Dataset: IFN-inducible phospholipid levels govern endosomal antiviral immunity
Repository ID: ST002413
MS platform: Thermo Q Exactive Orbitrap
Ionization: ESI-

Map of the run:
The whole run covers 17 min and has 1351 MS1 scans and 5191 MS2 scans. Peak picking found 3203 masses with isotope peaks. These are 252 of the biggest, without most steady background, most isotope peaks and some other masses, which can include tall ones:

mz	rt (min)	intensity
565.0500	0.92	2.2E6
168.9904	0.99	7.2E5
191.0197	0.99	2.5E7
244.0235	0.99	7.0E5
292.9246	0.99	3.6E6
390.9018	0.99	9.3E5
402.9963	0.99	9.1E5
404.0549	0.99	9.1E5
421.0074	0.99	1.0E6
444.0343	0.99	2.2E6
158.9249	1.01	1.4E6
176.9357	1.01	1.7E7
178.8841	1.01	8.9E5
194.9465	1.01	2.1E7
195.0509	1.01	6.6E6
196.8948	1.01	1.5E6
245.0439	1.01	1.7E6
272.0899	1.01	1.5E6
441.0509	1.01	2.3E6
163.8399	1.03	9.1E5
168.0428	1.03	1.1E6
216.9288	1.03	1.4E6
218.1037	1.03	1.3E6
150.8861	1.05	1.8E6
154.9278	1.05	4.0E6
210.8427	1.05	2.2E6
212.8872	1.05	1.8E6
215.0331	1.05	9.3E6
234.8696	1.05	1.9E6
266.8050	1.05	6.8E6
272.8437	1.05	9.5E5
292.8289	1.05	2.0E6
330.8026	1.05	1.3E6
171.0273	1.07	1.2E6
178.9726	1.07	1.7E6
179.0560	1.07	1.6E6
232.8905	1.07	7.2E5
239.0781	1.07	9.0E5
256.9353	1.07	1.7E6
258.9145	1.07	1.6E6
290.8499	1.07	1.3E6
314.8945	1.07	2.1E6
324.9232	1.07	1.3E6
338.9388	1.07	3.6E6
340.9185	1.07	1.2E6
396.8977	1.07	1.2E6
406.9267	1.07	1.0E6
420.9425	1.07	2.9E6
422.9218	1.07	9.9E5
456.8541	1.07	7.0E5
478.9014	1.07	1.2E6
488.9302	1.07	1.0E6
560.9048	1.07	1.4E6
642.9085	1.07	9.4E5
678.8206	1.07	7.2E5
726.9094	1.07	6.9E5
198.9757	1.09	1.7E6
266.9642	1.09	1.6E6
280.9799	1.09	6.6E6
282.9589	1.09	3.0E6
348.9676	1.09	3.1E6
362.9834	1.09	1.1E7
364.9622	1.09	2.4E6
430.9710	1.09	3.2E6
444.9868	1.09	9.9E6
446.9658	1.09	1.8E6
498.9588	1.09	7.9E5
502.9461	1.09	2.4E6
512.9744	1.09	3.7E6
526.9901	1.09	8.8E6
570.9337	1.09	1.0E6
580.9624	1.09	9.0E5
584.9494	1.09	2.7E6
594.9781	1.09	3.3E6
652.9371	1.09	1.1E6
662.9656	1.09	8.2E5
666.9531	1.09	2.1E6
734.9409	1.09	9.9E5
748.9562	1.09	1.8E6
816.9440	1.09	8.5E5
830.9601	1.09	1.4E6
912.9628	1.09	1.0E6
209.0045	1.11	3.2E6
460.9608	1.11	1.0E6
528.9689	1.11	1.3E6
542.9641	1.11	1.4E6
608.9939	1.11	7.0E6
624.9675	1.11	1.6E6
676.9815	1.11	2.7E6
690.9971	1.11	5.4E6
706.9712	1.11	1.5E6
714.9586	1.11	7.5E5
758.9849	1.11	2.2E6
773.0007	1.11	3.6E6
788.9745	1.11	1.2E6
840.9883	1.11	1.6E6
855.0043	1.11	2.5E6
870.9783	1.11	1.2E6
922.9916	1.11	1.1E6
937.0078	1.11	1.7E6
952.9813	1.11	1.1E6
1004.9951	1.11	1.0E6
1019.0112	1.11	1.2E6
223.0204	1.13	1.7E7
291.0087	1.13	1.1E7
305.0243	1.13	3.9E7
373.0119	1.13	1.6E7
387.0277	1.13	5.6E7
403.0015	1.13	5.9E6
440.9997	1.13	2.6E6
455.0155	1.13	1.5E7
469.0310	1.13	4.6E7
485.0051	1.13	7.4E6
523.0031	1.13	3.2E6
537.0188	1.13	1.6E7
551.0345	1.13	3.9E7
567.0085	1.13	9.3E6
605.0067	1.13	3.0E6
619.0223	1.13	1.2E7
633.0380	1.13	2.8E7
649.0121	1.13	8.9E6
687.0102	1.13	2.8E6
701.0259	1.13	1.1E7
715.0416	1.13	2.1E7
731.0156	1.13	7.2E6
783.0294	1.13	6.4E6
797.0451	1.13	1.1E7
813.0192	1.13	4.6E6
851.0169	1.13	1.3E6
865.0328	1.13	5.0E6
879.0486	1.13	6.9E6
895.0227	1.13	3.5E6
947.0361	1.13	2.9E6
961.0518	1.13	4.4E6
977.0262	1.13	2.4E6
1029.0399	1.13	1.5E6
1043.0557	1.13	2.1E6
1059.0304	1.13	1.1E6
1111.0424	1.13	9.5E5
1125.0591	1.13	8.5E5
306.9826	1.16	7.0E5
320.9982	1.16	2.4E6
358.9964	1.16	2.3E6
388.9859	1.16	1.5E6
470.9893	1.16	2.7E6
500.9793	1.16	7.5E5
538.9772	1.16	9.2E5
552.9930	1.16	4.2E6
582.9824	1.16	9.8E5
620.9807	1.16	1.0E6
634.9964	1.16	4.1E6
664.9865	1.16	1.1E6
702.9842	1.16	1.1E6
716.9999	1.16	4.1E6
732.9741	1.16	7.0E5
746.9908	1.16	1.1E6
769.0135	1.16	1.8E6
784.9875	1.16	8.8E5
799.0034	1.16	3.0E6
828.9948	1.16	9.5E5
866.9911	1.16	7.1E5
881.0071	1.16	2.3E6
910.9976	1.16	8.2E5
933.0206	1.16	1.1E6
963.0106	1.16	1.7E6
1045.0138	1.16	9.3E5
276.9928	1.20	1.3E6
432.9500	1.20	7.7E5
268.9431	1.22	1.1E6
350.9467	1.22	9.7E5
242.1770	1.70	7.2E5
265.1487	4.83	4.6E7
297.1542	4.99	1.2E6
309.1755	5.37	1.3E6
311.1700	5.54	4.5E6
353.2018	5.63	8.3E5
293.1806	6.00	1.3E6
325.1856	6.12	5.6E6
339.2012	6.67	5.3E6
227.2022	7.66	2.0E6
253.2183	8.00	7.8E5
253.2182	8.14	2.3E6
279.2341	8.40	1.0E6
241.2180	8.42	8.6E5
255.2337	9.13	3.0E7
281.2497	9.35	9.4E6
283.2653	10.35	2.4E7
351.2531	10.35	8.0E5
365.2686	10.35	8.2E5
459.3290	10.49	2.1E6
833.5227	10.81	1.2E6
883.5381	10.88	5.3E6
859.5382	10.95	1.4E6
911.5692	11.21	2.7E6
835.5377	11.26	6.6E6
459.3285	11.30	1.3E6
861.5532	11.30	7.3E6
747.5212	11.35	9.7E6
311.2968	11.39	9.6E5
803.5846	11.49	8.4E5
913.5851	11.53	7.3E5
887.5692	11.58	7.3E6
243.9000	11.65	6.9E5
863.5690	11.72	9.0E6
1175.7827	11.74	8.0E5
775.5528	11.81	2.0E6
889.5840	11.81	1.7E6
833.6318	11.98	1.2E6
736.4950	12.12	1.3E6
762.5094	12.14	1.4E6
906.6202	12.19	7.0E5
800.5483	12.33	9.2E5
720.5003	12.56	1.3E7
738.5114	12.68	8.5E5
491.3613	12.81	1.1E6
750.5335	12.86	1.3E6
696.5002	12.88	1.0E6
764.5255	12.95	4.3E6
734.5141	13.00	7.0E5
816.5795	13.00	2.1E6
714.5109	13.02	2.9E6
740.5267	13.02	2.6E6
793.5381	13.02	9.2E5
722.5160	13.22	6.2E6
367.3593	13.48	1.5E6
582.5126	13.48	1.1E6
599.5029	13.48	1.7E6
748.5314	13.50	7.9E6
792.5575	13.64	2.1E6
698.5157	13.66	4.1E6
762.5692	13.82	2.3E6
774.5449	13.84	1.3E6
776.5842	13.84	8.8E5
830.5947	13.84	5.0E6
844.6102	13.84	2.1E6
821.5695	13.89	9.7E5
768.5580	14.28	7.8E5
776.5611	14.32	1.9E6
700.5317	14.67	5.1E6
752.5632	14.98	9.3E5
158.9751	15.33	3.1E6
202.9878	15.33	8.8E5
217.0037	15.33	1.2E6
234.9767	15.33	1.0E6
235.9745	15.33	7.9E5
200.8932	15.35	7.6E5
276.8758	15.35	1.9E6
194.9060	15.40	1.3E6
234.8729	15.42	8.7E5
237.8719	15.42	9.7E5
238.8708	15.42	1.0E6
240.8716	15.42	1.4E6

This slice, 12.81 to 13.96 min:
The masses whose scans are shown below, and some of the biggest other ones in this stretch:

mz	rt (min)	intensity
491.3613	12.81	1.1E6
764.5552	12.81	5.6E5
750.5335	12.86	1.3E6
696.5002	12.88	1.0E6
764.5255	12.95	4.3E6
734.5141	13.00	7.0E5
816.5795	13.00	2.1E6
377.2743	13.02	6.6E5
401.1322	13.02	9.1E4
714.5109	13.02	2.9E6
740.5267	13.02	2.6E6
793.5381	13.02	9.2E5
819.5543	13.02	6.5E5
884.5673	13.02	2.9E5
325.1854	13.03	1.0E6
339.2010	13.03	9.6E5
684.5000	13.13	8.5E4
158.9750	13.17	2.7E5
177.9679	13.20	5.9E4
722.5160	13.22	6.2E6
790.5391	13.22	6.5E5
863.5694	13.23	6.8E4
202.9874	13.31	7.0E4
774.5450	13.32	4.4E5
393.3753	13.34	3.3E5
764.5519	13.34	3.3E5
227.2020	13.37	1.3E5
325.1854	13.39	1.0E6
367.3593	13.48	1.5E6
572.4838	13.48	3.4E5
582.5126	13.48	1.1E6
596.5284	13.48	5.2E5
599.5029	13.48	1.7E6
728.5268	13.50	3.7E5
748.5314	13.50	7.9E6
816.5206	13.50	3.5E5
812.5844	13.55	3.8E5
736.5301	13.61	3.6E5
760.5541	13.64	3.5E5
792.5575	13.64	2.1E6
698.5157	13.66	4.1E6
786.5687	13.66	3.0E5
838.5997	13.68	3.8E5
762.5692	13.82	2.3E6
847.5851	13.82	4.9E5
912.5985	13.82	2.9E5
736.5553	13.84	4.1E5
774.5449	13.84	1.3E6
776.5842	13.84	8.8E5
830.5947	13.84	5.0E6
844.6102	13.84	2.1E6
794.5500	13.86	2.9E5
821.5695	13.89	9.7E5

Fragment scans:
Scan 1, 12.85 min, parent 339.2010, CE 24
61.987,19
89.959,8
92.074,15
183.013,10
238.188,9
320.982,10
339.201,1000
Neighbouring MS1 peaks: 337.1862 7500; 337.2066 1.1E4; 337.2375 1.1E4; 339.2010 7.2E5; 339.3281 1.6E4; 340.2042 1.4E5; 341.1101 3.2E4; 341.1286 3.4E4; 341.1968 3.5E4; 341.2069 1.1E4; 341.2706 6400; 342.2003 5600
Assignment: Ion formula probably C19H31O3S-. A better scan would help confirm this.

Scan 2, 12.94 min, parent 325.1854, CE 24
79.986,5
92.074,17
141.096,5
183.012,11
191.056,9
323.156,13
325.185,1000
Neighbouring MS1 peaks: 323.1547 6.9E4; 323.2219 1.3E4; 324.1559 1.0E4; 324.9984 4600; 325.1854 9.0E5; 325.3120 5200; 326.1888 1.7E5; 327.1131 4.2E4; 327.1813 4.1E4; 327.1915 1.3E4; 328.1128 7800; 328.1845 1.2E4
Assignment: Likely formula C18H30O3S ([M-H]-, ion C18H29O3S-).

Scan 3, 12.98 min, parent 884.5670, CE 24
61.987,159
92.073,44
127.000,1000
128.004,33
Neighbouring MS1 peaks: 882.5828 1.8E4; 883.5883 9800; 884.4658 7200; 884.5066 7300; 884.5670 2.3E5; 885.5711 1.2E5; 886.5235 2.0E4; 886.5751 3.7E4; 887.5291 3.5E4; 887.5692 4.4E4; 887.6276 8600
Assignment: Ion formula probably C45H84NNaO12P-. This ion alone may not settle the call.

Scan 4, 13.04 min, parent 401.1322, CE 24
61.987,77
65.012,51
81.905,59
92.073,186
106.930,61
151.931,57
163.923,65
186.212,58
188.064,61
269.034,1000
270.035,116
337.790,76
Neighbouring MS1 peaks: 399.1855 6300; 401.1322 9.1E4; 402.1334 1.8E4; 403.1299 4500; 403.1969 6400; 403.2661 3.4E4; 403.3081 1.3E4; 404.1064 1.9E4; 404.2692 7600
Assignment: Tentative formulas, best first: C17H26N2O5PS-, score 0.13. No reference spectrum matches.

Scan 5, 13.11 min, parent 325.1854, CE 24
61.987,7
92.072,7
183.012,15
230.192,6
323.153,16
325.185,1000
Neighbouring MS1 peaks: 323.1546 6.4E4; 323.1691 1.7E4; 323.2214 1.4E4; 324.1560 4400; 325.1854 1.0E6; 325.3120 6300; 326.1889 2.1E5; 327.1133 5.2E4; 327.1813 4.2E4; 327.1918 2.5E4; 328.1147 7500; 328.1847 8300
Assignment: Ion formula C18H29O3S-; adduct and structure open. A better scan would help confirm this.

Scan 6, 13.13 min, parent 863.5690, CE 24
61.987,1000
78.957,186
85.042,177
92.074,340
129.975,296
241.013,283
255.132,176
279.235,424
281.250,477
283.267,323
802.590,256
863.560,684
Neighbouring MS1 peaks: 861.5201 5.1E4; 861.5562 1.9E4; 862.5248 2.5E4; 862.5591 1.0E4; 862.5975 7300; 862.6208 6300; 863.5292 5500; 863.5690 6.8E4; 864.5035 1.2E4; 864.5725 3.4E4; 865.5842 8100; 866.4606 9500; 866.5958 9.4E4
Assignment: The fragments point to phosphatidylinositol: PI 18:0_18:1, C45H85O13P, [M-H]-.
Peak formulas, by exact mass:
863.560 C45H84O13P- precursor
281.250 C18H33O2-
241.013 C6H10O8P-

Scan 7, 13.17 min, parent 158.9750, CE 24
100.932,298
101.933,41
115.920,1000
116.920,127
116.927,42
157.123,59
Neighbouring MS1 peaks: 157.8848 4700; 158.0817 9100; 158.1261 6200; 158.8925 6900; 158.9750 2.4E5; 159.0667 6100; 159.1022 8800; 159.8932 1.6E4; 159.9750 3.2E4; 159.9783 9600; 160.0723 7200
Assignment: Reads as inorganic or metal-containing ion. (p = 0.80)

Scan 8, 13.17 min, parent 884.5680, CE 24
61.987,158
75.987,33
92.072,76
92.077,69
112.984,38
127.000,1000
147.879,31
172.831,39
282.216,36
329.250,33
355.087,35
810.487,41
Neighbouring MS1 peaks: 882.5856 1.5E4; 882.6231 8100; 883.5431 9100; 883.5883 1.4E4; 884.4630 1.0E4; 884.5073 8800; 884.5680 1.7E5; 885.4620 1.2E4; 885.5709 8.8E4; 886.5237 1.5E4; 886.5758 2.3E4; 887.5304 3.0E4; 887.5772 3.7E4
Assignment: Ion formula probably C45H84NNaO12P-. This ion alone may not settle the call.

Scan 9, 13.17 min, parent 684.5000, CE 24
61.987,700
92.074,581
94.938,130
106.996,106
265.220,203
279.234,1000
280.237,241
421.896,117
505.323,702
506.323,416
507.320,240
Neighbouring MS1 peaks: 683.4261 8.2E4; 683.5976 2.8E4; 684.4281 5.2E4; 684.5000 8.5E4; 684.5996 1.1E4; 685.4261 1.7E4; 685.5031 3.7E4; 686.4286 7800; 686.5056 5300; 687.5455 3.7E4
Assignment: Ion formula probably C38H71NO7P-. A better scan would help confirm this.

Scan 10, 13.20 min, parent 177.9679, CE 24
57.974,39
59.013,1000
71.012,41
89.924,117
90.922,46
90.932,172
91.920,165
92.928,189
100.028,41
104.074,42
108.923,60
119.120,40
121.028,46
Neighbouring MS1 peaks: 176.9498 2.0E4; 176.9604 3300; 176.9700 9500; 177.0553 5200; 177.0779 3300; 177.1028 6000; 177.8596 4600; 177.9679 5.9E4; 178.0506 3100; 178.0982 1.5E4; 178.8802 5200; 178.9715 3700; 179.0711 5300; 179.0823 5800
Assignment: Reads as inorganic or metal-containing ion. (p = 0.80)

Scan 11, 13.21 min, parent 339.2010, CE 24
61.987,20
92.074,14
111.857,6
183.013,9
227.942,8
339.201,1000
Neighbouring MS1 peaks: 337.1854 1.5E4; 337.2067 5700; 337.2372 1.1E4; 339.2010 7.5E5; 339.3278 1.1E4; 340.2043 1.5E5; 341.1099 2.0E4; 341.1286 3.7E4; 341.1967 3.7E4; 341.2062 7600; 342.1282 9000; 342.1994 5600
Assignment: Ion formula probably C19H31O3S-. A better scan would help confirm this.

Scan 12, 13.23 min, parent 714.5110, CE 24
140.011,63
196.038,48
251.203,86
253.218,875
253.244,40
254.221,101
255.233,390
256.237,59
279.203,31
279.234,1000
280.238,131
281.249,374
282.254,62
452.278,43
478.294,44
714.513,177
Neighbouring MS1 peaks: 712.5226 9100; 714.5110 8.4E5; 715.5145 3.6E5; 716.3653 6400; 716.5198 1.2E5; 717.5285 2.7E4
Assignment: Lipid: PE 34:2 (C39H74NO8P, [M-H]-).
Peak formulas, by exact mass:
714.513 C39H73NO8P- precursor
478.294 C23H45NO7P-
452.278 C21H43NO7P-
281.249 C18H33O2-
279.234 C18H31O2-
255.233 C16H31O2-
253.218 C16H29O2-
251.203 C16H27O2-
196.038 C5H11NO5P-

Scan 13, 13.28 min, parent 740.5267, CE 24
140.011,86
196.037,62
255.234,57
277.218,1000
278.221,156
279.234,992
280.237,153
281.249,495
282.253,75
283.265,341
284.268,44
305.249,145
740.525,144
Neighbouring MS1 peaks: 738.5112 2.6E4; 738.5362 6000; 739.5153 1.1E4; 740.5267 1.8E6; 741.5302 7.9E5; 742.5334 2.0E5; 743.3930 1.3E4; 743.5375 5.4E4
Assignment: Lipid: PE 36:3 (C41H76NO8P, [M-H]-). Sum composition; the individual chains are not resolved.
Peak formulas, by exact mass:
740.525 C41H75NO8P- precursor
305.249 C20H33O2-
283.265 C18H35O2-
281.249 C18H33O2-
279.234 C18H31O2-
277.218 C18H29O2-
255.234 C16H31O2-

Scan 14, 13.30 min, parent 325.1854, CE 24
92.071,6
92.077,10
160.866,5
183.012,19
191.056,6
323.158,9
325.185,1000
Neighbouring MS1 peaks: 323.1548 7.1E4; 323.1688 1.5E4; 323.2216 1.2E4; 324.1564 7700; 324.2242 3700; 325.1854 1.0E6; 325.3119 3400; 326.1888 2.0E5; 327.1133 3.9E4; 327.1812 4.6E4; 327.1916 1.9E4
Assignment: Likely formula C18H30O3S ([M-H]-, ion C18H29O3S-).

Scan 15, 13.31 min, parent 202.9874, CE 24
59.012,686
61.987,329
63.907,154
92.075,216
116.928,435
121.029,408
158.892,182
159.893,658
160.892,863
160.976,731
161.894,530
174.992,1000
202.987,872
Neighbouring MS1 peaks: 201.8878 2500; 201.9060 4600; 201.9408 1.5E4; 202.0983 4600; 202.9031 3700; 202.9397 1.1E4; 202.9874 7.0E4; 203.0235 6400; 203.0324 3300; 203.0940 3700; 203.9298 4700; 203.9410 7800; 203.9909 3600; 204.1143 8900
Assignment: Reads as inorganic or metal-containing ion. A better scan would help confirm this. (p = 0.78)

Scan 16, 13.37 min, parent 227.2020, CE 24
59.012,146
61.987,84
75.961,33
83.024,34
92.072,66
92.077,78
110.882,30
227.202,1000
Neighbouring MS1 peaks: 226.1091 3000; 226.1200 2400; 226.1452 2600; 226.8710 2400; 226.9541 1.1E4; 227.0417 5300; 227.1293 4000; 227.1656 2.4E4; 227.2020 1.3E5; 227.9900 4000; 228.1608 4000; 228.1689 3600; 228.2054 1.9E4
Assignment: Ion formula probably C14H27O2-. Possibly formed in the source.

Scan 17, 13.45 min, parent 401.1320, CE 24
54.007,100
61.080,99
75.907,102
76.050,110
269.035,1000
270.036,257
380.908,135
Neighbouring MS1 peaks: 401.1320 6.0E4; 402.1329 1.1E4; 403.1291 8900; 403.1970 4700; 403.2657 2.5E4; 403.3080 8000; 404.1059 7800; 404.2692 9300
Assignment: Tentative formulas, best first: C17H26N2O5PS-, score 0.55. If right, neutral C17H27N2O5PS, [M-H]-. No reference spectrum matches.

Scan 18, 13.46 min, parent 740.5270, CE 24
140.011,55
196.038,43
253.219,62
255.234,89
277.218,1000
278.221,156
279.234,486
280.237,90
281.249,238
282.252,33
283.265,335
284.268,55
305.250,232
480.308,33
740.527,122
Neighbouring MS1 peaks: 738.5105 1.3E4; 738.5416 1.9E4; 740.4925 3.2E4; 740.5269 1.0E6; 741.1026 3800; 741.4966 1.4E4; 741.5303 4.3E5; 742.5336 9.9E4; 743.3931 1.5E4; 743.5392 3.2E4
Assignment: Fragments are those of a phosphatidylethanolamine. Mass fits PE 36:3, C41H76NO8P, as [M-H]-.
Peak formulas, by exact mass:
740.527 C41H75NO8P- precursor
305.250 C20H33O2-
283.265 C18H35O2-
281.249 C18H33O2-
279.234 C18H31O2-
277.218 C18H29O2-
255.234 C16H31O2-
253.219 C16H29O2-
196.038 C5H11NO5P-

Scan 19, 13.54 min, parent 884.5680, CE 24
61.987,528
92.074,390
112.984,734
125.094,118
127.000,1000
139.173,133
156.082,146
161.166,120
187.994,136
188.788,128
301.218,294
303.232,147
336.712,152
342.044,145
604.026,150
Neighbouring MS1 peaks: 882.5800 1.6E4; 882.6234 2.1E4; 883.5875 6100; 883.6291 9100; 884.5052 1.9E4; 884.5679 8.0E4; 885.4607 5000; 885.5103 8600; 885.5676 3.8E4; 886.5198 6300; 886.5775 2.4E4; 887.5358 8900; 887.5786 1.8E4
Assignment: No formula scored well. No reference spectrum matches.

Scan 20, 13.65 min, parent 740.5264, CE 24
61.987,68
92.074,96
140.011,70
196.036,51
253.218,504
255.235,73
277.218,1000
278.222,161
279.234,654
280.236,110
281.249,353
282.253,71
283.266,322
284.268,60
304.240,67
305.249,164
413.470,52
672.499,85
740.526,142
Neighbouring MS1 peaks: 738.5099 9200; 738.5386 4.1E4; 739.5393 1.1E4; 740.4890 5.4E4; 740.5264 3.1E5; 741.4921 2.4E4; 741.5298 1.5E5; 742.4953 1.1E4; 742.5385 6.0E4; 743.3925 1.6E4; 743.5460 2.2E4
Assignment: PE 36:3, C41H76NO8P, [M-H]-; phosphatidylethanolamine by its class-specific fragments.
Peak formulas, by exact mass:
740.526 C41H75NO8P- precursor
672.499 C37H71NO7P-
305.249 C20H33O2-
283.266 C18H35O2-
281.249 C18H33O2-
279.234 C18H31O2-
277.218 C18H29O2-
253.218 C16H29O2-

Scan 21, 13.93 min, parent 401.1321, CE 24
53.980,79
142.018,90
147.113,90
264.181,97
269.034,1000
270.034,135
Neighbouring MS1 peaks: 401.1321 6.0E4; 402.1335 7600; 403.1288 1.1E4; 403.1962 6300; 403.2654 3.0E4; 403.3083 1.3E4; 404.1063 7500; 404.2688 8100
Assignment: Tentative formulas, best first: C17H26N2O5PS-, score 0.22. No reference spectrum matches.

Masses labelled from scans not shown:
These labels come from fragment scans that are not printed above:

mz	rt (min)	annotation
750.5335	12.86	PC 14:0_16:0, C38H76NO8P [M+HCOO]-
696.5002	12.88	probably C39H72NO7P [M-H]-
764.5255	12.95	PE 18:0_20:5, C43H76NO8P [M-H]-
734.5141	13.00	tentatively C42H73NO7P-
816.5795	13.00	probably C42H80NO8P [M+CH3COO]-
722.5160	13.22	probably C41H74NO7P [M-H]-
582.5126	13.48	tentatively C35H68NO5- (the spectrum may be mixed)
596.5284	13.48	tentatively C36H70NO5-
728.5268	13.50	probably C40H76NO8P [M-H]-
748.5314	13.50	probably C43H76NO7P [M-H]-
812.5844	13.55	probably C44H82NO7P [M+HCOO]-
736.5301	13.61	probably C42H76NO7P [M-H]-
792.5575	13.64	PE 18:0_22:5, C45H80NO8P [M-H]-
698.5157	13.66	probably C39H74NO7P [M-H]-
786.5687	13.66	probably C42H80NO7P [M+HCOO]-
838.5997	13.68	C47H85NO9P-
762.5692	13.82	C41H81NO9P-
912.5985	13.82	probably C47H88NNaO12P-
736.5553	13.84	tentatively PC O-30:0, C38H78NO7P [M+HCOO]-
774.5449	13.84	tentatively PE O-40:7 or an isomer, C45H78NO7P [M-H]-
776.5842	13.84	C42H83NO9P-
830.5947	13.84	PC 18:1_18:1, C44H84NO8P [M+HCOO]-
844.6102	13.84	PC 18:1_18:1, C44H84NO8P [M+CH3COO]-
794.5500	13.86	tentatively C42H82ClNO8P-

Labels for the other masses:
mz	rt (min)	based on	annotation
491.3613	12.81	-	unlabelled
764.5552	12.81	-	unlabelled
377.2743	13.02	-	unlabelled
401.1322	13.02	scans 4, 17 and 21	unlabelled
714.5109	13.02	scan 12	PE 34:2, C39H74NO8P [M-H]-
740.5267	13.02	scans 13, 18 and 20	PE 36:3, C41H76NO8P [M-H]-
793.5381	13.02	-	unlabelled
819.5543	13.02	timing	probably [M+NO3]- of the molecule that gives 816.5795 (C42H80NO8P)
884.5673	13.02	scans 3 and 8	tentatively C45H84NNaO12P-
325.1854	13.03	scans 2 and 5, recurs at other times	probably C18H30O3S [M-H]- (perhaps background, or a peak's tail)
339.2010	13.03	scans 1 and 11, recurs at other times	tentatively C19H31O3S- (perhaps background, or a peak's tail)
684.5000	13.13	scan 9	tentatively C38H71NO7P-
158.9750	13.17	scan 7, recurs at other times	probably an inorganic or metal-containing ion (perhaps background, or a peak's tail)
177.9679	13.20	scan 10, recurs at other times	probably an inorganic or metal-containing ion (perhaps background, or a peak's tail)
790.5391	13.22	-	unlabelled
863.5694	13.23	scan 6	PI 18:0_18:1, C45H85O13P [M-H]-
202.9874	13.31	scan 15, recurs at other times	probably an inorganic or metal-containing ion (perhaps background, or a peak's tail)
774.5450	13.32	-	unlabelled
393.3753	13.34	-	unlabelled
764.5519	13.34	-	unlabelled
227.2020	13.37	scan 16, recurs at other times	tentatively C14H27O2- (perhaps background, or a peak's tail)
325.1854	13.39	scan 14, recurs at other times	probably C18H30O3S [M-H]- (perhaps background, or a peak's tail)
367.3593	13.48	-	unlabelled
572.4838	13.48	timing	probably [M+Cl]- of the molecule that gives 582.5126 (tentatively C34H67NO3)
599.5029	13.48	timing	probably [M+NO3]- of the molecule that gives 582.5126 (tentatively C34H67NO3)
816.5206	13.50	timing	probably [M-H+HCOONa]- of the molecule that gives 748.5314 (C43H76NO7P)
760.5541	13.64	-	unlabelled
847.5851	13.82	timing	probably [M+NO3]- of the molecule that gives 830.5947 (PC 18:1_18:1)
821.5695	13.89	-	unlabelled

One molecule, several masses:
- At 13.00 min, 2 masses probably come from one molecule, C42H80NO8P: 816.5795 [M+CH3COO]- and 819.5543 [M+NO3]-.
- At 13.48 min, 3 masses probably come from one molecule, C34H67NO3: 582.5126 [M+HCOO]-, 572.4838 [M+Cl]- and 599.5029 [M+NO3]-.
- At 13.50 min, 2 masses probably come from one molecule, C43H76NO7P: 748.5314 [M-H]- and 816.5206 [M-H+HCOONa]-.
- At 13.84 min, 2 masses probably come from one molecule, PC 18:1_18:1 (C44H84NO8P): 830.5947 [M+HCOO]- and 847.5851 [M+NO3]-.